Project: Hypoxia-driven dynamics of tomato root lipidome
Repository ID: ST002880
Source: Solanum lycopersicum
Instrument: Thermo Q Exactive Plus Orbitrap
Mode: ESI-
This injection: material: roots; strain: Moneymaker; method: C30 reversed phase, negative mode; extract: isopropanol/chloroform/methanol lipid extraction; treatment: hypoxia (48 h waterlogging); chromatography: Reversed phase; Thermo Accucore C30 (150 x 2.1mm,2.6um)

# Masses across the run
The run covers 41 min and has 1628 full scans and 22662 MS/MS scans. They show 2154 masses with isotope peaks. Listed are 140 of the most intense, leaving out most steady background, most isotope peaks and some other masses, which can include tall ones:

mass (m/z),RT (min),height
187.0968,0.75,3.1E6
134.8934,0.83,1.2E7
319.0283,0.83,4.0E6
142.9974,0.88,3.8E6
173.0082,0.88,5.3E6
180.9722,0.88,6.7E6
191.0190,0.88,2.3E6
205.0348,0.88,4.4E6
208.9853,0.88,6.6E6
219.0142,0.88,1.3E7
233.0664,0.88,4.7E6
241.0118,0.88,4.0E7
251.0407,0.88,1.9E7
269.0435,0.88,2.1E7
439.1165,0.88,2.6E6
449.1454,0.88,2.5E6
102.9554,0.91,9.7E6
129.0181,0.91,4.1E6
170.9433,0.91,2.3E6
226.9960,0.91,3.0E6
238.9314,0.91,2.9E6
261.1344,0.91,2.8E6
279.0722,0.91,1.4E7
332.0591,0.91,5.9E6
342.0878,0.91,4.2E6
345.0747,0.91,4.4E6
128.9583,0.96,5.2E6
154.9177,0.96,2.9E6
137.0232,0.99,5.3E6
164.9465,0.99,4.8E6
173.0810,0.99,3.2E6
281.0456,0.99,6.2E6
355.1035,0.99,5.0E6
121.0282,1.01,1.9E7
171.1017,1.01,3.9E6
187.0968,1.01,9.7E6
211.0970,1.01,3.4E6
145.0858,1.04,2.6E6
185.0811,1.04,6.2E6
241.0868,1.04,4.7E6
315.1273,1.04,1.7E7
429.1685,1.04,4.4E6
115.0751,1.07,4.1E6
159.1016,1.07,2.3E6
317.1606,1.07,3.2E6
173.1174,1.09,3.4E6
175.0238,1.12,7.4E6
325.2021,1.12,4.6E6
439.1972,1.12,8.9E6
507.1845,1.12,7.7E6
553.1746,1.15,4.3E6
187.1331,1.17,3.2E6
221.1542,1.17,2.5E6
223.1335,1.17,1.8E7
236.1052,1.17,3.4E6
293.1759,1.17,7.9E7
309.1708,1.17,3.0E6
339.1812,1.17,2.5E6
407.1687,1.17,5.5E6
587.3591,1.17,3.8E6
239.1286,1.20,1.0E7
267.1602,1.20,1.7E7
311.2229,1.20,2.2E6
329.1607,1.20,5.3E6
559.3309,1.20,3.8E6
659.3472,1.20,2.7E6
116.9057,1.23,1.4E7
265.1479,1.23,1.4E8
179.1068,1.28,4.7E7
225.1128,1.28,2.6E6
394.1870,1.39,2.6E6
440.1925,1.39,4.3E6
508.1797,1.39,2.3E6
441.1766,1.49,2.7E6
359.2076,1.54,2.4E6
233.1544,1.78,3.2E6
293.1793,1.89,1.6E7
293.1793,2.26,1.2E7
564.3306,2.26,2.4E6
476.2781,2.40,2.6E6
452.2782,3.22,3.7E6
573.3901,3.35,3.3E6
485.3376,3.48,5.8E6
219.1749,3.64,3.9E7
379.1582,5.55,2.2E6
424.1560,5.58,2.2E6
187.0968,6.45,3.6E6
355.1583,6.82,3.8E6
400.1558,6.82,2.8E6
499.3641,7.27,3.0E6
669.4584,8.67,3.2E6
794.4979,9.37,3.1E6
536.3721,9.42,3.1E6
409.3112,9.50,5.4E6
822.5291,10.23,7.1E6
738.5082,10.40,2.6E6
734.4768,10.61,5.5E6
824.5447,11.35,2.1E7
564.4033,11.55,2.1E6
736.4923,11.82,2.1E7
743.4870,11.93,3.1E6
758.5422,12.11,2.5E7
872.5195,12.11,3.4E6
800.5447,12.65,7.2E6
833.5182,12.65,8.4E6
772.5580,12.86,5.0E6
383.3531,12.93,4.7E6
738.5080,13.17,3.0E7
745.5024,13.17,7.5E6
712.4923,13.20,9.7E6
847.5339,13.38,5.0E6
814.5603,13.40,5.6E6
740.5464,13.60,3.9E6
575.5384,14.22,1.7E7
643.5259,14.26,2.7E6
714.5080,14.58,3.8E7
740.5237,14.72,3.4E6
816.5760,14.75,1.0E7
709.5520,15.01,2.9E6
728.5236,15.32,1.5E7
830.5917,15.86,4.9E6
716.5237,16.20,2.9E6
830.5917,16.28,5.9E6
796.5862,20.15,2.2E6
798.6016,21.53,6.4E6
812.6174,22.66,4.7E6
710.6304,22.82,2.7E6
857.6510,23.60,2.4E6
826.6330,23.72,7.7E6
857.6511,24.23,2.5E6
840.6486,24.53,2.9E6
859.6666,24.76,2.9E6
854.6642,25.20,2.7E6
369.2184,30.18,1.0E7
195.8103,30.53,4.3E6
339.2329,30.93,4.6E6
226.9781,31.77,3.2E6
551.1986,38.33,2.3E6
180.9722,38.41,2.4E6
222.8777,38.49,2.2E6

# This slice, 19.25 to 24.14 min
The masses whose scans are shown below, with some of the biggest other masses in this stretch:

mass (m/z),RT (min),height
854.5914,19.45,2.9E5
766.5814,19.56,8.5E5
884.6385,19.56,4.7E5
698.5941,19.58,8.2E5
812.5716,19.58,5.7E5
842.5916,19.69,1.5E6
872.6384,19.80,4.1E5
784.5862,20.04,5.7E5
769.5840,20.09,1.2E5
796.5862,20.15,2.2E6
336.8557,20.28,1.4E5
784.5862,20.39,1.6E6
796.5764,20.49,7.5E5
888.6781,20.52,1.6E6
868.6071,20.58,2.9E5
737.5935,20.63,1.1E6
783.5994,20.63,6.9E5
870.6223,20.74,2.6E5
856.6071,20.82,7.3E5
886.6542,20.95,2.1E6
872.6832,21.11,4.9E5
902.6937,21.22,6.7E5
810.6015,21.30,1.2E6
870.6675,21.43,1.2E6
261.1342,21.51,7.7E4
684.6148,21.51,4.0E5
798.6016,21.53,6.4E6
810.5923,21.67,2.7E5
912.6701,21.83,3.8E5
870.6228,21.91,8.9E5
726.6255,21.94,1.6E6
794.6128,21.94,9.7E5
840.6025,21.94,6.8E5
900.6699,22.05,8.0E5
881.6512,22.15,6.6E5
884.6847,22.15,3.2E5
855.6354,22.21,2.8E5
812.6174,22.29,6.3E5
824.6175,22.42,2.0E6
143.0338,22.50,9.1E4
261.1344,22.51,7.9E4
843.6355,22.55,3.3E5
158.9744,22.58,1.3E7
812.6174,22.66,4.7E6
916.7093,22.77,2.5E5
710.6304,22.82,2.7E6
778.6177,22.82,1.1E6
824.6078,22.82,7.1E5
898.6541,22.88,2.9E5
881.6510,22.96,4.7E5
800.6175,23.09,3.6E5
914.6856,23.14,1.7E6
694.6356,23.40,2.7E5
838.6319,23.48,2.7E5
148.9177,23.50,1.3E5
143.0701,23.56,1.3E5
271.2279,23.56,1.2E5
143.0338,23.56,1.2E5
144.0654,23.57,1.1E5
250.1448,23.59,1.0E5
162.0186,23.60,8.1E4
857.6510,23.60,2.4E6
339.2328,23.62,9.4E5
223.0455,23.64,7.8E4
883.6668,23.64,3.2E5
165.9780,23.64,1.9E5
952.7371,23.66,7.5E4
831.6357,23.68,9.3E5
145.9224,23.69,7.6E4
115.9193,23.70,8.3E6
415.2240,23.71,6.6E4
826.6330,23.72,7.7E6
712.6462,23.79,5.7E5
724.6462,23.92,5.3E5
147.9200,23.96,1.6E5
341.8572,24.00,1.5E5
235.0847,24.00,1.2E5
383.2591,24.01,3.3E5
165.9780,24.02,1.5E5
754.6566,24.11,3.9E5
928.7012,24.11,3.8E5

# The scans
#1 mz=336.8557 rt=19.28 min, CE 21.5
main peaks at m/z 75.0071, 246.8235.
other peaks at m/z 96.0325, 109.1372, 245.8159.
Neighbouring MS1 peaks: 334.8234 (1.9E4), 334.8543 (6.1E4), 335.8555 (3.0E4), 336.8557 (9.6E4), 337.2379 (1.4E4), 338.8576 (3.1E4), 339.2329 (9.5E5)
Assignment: Reads as inorganic or metal-containing ion.

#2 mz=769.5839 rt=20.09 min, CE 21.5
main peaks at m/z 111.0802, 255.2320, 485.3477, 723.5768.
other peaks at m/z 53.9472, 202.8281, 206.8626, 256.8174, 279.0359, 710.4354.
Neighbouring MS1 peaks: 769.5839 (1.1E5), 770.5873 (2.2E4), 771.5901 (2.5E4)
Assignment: Ion formula C44H81O10-; adduct and structure open. Likely class: Glycerolipids.
Assigned peaks:
- 255.2320 = C16H31O2-
- 279.0359 = C9H11O10-
- 485.3477 = C27H49O7-
- 723.5768 = C43H79O8-

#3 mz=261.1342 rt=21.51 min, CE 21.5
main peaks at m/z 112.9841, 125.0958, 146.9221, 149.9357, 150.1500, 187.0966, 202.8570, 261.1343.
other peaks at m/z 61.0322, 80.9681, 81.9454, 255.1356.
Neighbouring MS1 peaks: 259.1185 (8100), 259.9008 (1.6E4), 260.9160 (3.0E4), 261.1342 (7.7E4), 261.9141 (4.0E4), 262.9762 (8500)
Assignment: Tentative composition C12H21O6-. This spectrum alone may not be enough to confirm it.

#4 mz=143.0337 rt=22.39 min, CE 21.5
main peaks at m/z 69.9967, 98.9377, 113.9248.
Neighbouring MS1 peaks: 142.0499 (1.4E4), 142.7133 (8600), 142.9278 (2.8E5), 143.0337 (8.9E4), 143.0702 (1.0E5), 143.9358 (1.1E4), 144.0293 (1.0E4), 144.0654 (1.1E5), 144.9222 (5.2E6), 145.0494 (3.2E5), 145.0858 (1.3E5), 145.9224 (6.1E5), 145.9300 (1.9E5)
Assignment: Reads as inorganic or metal-containing ion. A better scan would help confirm this. The spectrum may be mixed.

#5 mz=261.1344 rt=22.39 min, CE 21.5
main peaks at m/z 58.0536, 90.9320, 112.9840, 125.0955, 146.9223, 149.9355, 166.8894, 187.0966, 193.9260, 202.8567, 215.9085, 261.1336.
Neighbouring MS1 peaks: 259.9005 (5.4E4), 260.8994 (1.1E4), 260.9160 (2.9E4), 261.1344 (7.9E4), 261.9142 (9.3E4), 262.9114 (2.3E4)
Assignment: Ion formula C12H21O6-; adduct and structure open. Some main peaks are unassigned, so the spectrum may be mixed.

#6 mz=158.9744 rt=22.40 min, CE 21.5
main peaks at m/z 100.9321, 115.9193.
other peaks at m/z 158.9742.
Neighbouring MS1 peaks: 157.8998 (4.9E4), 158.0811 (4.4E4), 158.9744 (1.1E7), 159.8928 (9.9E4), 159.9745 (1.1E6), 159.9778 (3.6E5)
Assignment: Reads as inorganic or metal-containing ion.

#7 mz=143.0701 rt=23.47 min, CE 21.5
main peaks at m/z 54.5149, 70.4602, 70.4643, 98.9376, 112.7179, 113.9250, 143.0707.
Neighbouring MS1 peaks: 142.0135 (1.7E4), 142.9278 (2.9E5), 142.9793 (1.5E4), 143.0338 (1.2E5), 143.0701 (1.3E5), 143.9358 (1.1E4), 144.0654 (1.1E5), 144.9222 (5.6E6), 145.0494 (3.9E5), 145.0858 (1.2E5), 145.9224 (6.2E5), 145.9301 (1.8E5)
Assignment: Reads as inorganic or metal-containing ion. The spectrum may be mixed.

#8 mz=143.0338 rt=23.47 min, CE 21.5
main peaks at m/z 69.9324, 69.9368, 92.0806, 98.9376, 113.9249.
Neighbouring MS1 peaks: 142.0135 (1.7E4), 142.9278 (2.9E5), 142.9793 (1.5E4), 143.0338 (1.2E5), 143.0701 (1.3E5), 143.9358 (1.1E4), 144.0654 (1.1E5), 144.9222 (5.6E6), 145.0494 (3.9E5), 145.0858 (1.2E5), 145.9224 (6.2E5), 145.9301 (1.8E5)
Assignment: Reads as inorganic or metal-containing ion. A better scan would help confirm this. The spectrum may be mixed.

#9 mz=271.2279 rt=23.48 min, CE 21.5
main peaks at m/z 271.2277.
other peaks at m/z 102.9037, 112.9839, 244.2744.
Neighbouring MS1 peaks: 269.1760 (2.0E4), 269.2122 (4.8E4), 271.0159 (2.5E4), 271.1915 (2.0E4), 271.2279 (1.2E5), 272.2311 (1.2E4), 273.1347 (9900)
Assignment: Tentative composition C16H31O3-.

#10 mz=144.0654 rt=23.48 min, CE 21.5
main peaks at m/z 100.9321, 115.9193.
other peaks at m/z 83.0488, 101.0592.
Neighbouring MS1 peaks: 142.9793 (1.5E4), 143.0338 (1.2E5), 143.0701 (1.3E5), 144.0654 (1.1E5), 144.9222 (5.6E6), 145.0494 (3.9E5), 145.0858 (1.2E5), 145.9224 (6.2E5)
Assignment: Reads as inorganic or metal-containing ion.

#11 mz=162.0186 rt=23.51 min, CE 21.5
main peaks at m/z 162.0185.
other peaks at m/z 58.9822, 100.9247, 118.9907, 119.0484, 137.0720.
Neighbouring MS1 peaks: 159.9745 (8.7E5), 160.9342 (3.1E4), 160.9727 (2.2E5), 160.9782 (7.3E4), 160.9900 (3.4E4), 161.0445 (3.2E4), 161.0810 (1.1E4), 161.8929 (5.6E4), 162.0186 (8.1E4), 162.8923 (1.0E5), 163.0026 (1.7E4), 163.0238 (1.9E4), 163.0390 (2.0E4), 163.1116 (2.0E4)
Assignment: Reads as inorganic or metal-containing ion. A better scan would help confirm this.

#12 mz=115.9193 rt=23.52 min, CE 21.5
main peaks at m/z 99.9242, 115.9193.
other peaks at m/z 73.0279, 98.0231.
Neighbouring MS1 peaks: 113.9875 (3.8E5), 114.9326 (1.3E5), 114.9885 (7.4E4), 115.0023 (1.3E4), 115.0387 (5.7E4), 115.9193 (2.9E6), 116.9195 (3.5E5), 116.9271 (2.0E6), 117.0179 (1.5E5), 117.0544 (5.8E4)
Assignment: Reads as inorganic or metal-containing ion.

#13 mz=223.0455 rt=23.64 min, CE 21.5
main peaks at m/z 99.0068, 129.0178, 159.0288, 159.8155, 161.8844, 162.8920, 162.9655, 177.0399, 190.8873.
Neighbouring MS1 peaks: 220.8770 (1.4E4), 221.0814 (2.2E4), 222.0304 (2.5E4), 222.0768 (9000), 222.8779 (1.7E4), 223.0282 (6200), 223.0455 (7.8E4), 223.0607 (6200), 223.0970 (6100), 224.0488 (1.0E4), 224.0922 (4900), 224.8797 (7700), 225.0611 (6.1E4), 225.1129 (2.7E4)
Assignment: Reads as inorganic or metal-containing ion.

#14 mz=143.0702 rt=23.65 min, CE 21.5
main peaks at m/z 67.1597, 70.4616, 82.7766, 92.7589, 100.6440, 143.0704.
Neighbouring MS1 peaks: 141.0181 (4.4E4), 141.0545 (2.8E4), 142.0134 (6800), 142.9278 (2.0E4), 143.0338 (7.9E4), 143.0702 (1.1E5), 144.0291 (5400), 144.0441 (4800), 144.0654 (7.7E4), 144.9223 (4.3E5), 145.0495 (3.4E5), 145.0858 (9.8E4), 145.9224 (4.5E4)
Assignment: Reads as inorganic or metal-containing ion. A better scan would help confirm this.

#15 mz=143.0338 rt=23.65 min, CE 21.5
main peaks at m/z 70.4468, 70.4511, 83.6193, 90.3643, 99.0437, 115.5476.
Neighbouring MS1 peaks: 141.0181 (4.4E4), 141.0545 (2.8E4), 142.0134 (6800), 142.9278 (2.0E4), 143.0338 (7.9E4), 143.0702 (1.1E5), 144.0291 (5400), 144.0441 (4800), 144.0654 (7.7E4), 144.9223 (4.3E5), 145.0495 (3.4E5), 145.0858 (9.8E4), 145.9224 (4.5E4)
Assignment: Reads as inorganic or metal-containing ion. A better scan would help confirm this. The spectrum may be mixed.

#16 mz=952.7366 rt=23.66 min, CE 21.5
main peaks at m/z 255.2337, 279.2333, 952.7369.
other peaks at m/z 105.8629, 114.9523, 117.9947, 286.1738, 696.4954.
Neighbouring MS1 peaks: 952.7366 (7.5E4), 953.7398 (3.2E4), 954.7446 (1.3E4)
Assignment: Likely formula C55H104NO9P ([M-H]-, ion C55H103NO9P-). Likely class: Glycerophospholipids.
Assigned peaks:
- 255.2337 = C16H31O2-
- 279.2333 = C18H31O2-
- 696.4954 = C39H71NO7P-
- 952.7369 = C55H103NO9P- (precursor)
Candidates for C55H104NO9P [M-H]-, with the chance of each:
- CCCCCC=CCC=CCCCCCCCC(=O)OCC(COP(=O)(O)OCCNC(=O)CCCCCCCCCCCCCCC)OC(=O)CCCCCCCCCCCCCCC 0.19
- CCCCCCC=CC=CCCCCCCCC(=O)OC(COC(=O)CCCCCCCCCCCCCCC)COP(=O)(O)OCCNC(=O)CCCCCCCCCCCCCCC 0.18
- CCCCCC=CCC=CCCCCCCCC(=O)OCC(COP(=O)(O)OCCNC(=O)CCCCCCCCCCCCCCCCC)OC(=O)CCCCCCCCCCCCC 0.04
- something else 0.59

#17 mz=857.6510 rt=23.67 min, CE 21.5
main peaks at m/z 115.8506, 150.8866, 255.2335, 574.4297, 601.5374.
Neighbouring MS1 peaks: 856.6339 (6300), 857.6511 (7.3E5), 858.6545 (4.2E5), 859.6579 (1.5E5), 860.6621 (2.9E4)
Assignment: Tentative composition C52H89O9-.

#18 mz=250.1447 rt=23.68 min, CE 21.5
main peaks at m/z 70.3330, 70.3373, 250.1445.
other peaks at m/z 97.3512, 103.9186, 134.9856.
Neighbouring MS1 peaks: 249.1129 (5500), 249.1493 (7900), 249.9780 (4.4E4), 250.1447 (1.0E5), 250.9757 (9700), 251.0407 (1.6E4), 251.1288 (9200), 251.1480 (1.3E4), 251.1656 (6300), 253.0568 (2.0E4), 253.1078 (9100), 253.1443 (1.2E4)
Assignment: Reads as inorganic or metal-containing ion. A better scan would help confirm this.

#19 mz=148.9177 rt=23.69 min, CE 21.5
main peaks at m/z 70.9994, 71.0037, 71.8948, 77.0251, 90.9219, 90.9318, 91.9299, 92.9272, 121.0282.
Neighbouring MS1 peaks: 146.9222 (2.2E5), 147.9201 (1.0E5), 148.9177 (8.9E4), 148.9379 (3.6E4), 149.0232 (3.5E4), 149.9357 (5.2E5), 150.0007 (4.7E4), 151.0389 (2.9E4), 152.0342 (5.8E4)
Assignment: Reads as inorganic or metal-containing ion. A better scan would help confirm this.

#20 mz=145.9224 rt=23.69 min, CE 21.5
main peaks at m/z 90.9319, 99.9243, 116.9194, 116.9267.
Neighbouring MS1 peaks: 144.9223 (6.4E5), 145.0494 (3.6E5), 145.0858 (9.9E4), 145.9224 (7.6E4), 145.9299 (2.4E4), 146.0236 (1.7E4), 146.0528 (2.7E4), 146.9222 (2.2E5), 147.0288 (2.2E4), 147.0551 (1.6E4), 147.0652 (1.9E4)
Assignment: Reads as inorganic or metal-containing ion. The spectrum may be mixed.

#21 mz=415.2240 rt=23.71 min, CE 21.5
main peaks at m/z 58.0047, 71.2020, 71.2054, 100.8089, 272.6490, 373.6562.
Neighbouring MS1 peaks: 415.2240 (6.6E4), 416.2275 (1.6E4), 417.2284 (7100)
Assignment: Tentative composition C23H31N2O5-. A better scan would help confirm this. Some main peaks are unassigned, so the spectrum may be mixed.

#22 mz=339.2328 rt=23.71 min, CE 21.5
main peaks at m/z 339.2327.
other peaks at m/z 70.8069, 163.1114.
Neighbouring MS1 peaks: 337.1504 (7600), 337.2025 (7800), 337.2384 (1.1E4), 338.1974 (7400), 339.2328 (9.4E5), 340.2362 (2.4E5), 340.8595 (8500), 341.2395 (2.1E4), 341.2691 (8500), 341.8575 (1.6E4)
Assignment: Ion formula C23H31O2-; adduct and structure open. A better scan would help confirm this.

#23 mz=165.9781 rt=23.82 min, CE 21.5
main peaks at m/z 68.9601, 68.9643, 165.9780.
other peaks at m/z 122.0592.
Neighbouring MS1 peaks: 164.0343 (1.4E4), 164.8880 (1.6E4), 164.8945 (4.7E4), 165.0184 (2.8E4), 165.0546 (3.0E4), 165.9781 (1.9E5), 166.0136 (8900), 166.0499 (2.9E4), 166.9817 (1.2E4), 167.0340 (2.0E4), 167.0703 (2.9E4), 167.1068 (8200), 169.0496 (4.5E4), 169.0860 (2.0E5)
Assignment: Reads as inorganic or metal-containing ion.

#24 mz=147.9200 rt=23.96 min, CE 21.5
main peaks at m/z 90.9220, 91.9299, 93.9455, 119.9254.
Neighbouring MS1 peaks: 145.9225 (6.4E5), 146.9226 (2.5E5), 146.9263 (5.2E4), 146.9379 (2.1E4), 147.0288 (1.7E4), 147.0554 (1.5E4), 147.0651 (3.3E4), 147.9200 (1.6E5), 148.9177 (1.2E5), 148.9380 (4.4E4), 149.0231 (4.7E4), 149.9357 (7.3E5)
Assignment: Reads as inorganic or metal-containing ion.

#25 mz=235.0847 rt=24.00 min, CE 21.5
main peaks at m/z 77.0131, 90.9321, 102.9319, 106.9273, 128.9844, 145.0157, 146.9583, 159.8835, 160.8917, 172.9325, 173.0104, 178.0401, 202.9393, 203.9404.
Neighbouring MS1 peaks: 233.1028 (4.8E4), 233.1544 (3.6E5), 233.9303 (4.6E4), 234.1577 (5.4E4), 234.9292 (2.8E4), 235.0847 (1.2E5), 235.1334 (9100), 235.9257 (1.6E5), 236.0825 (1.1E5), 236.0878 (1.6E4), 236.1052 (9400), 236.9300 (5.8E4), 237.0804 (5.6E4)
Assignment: Reads as inorganic or metal-containing ion. A better scan would help confirm this.

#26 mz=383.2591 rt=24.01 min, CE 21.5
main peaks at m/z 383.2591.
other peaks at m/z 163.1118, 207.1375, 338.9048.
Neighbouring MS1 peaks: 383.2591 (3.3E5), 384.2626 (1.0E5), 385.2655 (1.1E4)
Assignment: Ion formula C25H35O3-; adduct and structure open. A better scan would help confirm this.

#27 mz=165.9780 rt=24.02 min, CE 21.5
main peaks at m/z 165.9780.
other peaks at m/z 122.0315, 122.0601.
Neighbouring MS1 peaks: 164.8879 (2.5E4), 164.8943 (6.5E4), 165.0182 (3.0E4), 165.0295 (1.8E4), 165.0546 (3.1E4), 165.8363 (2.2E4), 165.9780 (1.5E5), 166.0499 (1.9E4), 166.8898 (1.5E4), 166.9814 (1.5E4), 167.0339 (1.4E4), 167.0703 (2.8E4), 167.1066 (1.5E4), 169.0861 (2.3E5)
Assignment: Reads as inorganic or metal-containing ion. A better scan would help confirm this.

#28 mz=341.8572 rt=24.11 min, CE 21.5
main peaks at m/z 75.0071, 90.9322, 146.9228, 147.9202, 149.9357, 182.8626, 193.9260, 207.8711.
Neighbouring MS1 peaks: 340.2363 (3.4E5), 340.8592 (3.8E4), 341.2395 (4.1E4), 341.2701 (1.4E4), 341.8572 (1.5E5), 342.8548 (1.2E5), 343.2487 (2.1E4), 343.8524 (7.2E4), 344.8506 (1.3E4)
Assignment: Reads as inorganic or metal-containing ion.

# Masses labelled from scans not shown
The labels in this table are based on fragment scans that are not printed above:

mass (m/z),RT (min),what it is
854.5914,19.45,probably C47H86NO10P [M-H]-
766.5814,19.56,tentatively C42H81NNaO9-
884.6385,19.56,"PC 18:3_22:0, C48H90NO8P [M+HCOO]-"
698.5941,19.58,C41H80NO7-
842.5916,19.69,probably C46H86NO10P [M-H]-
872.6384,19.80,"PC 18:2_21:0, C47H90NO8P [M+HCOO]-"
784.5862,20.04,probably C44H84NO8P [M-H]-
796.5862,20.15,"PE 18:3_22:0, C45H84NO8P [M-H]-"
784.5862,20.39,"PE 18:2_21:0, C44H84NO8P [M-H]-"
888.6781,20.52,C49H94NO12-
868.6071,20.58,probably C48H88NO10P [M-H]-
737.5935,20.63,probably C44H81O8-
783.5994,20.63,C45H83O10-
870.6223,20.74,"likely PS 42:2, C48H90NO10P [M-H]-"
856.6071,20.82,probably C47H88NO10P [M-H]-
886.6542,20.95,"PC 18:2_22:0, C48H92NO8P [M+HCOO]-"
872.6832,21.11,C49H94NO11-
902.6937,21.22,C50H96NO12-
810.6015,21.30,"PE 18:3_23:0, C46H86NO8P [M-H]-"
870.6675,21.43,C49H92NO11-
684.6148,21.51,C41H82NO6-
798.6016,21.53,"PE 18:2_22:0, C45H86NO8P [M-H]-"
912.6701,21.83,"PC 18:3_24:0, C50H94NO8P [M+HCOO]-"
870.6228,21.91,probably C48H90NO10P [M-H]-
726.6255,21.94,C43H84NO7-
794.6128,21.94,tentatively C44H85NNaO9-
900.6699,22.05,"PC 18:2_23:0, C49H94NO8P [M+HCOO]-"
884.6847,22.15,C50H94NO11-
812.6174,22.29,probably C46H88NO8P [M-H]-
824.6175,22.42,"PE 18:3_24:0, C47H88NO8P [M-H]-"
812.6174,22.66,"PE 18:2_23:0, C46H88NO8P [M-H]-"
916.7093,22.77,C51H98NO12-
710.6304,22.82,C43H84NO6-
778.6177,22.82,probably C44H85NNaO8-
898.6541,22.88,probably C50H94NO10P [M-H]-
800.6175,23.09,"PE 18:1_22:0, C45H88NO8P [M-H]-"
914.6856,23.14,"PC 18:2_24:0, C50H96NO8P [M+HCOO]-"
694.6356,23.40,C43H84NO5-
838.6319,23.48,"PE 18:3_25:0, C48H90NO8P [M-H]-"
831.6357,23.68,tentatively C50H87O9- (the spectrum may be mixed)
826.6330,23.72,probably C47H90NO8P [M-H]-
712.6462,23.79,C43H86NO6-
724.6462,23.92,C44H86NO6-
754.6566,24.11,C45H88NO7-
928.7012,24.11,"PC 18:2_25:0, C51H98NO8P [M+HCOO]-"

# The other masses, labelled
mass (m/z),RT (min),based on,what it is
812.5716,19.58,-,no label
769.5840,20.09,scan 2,C44H81O10-
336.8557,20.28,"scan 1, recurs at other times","probably an inorganic or metal-containing ion (perhaps background, or a peak's tail)"
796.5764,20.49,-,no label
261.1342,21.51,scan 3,tentatively C12H21O6-
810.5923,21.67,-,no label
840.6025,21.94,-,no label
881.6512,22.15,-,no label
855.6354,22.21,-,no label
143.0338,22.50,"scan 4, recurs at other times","probably an inorganic or metal-containing ion (perhaps background, or a peak's tail)"
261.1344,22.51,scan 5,probably C12H21O6- (the spectrum may be mixed)
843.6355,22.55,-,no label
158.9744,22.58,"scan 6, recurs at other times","probably an inorganic or metal-containing ion (perhaps background, or a peak's tail)"
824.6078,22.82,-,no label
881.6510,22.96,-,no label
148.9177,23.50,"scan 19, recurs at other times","probably an inorganic or metal-containing ion (perhaps background, or a peak's tail)"
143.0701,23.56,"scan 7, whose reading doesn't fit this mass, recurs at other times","no label (perhaps background, or a peak's tail)"
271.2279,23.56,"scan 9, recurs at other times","tentatively C16H31O3- (perhaps background, or a peak's tail)"
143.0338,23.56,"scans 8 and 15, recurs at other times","probably an inorganic or metal-containing ion (perhaps background, or a peak's tail)"
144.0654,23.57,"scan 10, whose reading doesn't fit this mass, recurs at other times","no label (perhaps background, or a peak's tail)"
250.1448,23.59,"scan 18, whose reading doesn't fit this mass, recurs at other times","no label (perhaps background, or a peak's tail)"
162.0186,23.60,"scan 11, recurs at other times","probably an inorganic or metal-containing ion (perhaps background, or a peak's tail)"
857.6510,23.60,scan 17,tentatively C52H89O9-
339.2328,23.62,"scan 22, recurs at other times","probably C23H31O2- (perhaps background, or a peak's tail)"
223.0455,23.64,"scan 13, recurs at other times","probably an inorganic or metal-containing ion (perhaps background, or a peak's tail)"
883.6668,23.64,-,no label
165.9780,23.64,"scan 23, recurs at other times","probably an inorganic or metal-containing ion (perhaps background, or a peak's tail)"
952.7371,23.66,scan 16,probably C55H104NO9P [M-H]-
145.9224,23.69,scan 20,probably an inorganic or metal-containing ion
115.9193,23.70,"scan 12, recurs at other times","probably an inorganic or metal-containing ion (perhaps background, or a peak's tail)"
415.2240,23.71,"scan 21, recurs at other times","tentatively C23H31N2O5- (the spectrum may be mixed) (perhaps background, or a peak's tail)"
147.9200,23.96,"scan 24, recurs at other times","probably an inorganic or metal-containing ion (perhaps background, or a peak's tail)"
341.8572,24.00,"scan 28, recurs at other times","probably an inorganic or metal-containing ion (perhaps background, or a peak's tail)"
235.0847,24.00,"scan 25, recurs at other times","probably an inorganic or metal-containing ion (perhaps background, or a peak's tail)"
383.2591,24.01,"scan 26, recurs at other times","probably C25H35O3- (perhaps background, or a peak's tail)"
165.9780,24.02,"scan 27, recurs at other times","probably an inorganic or metal-containing ion (perhaps background, or a peak's tail)"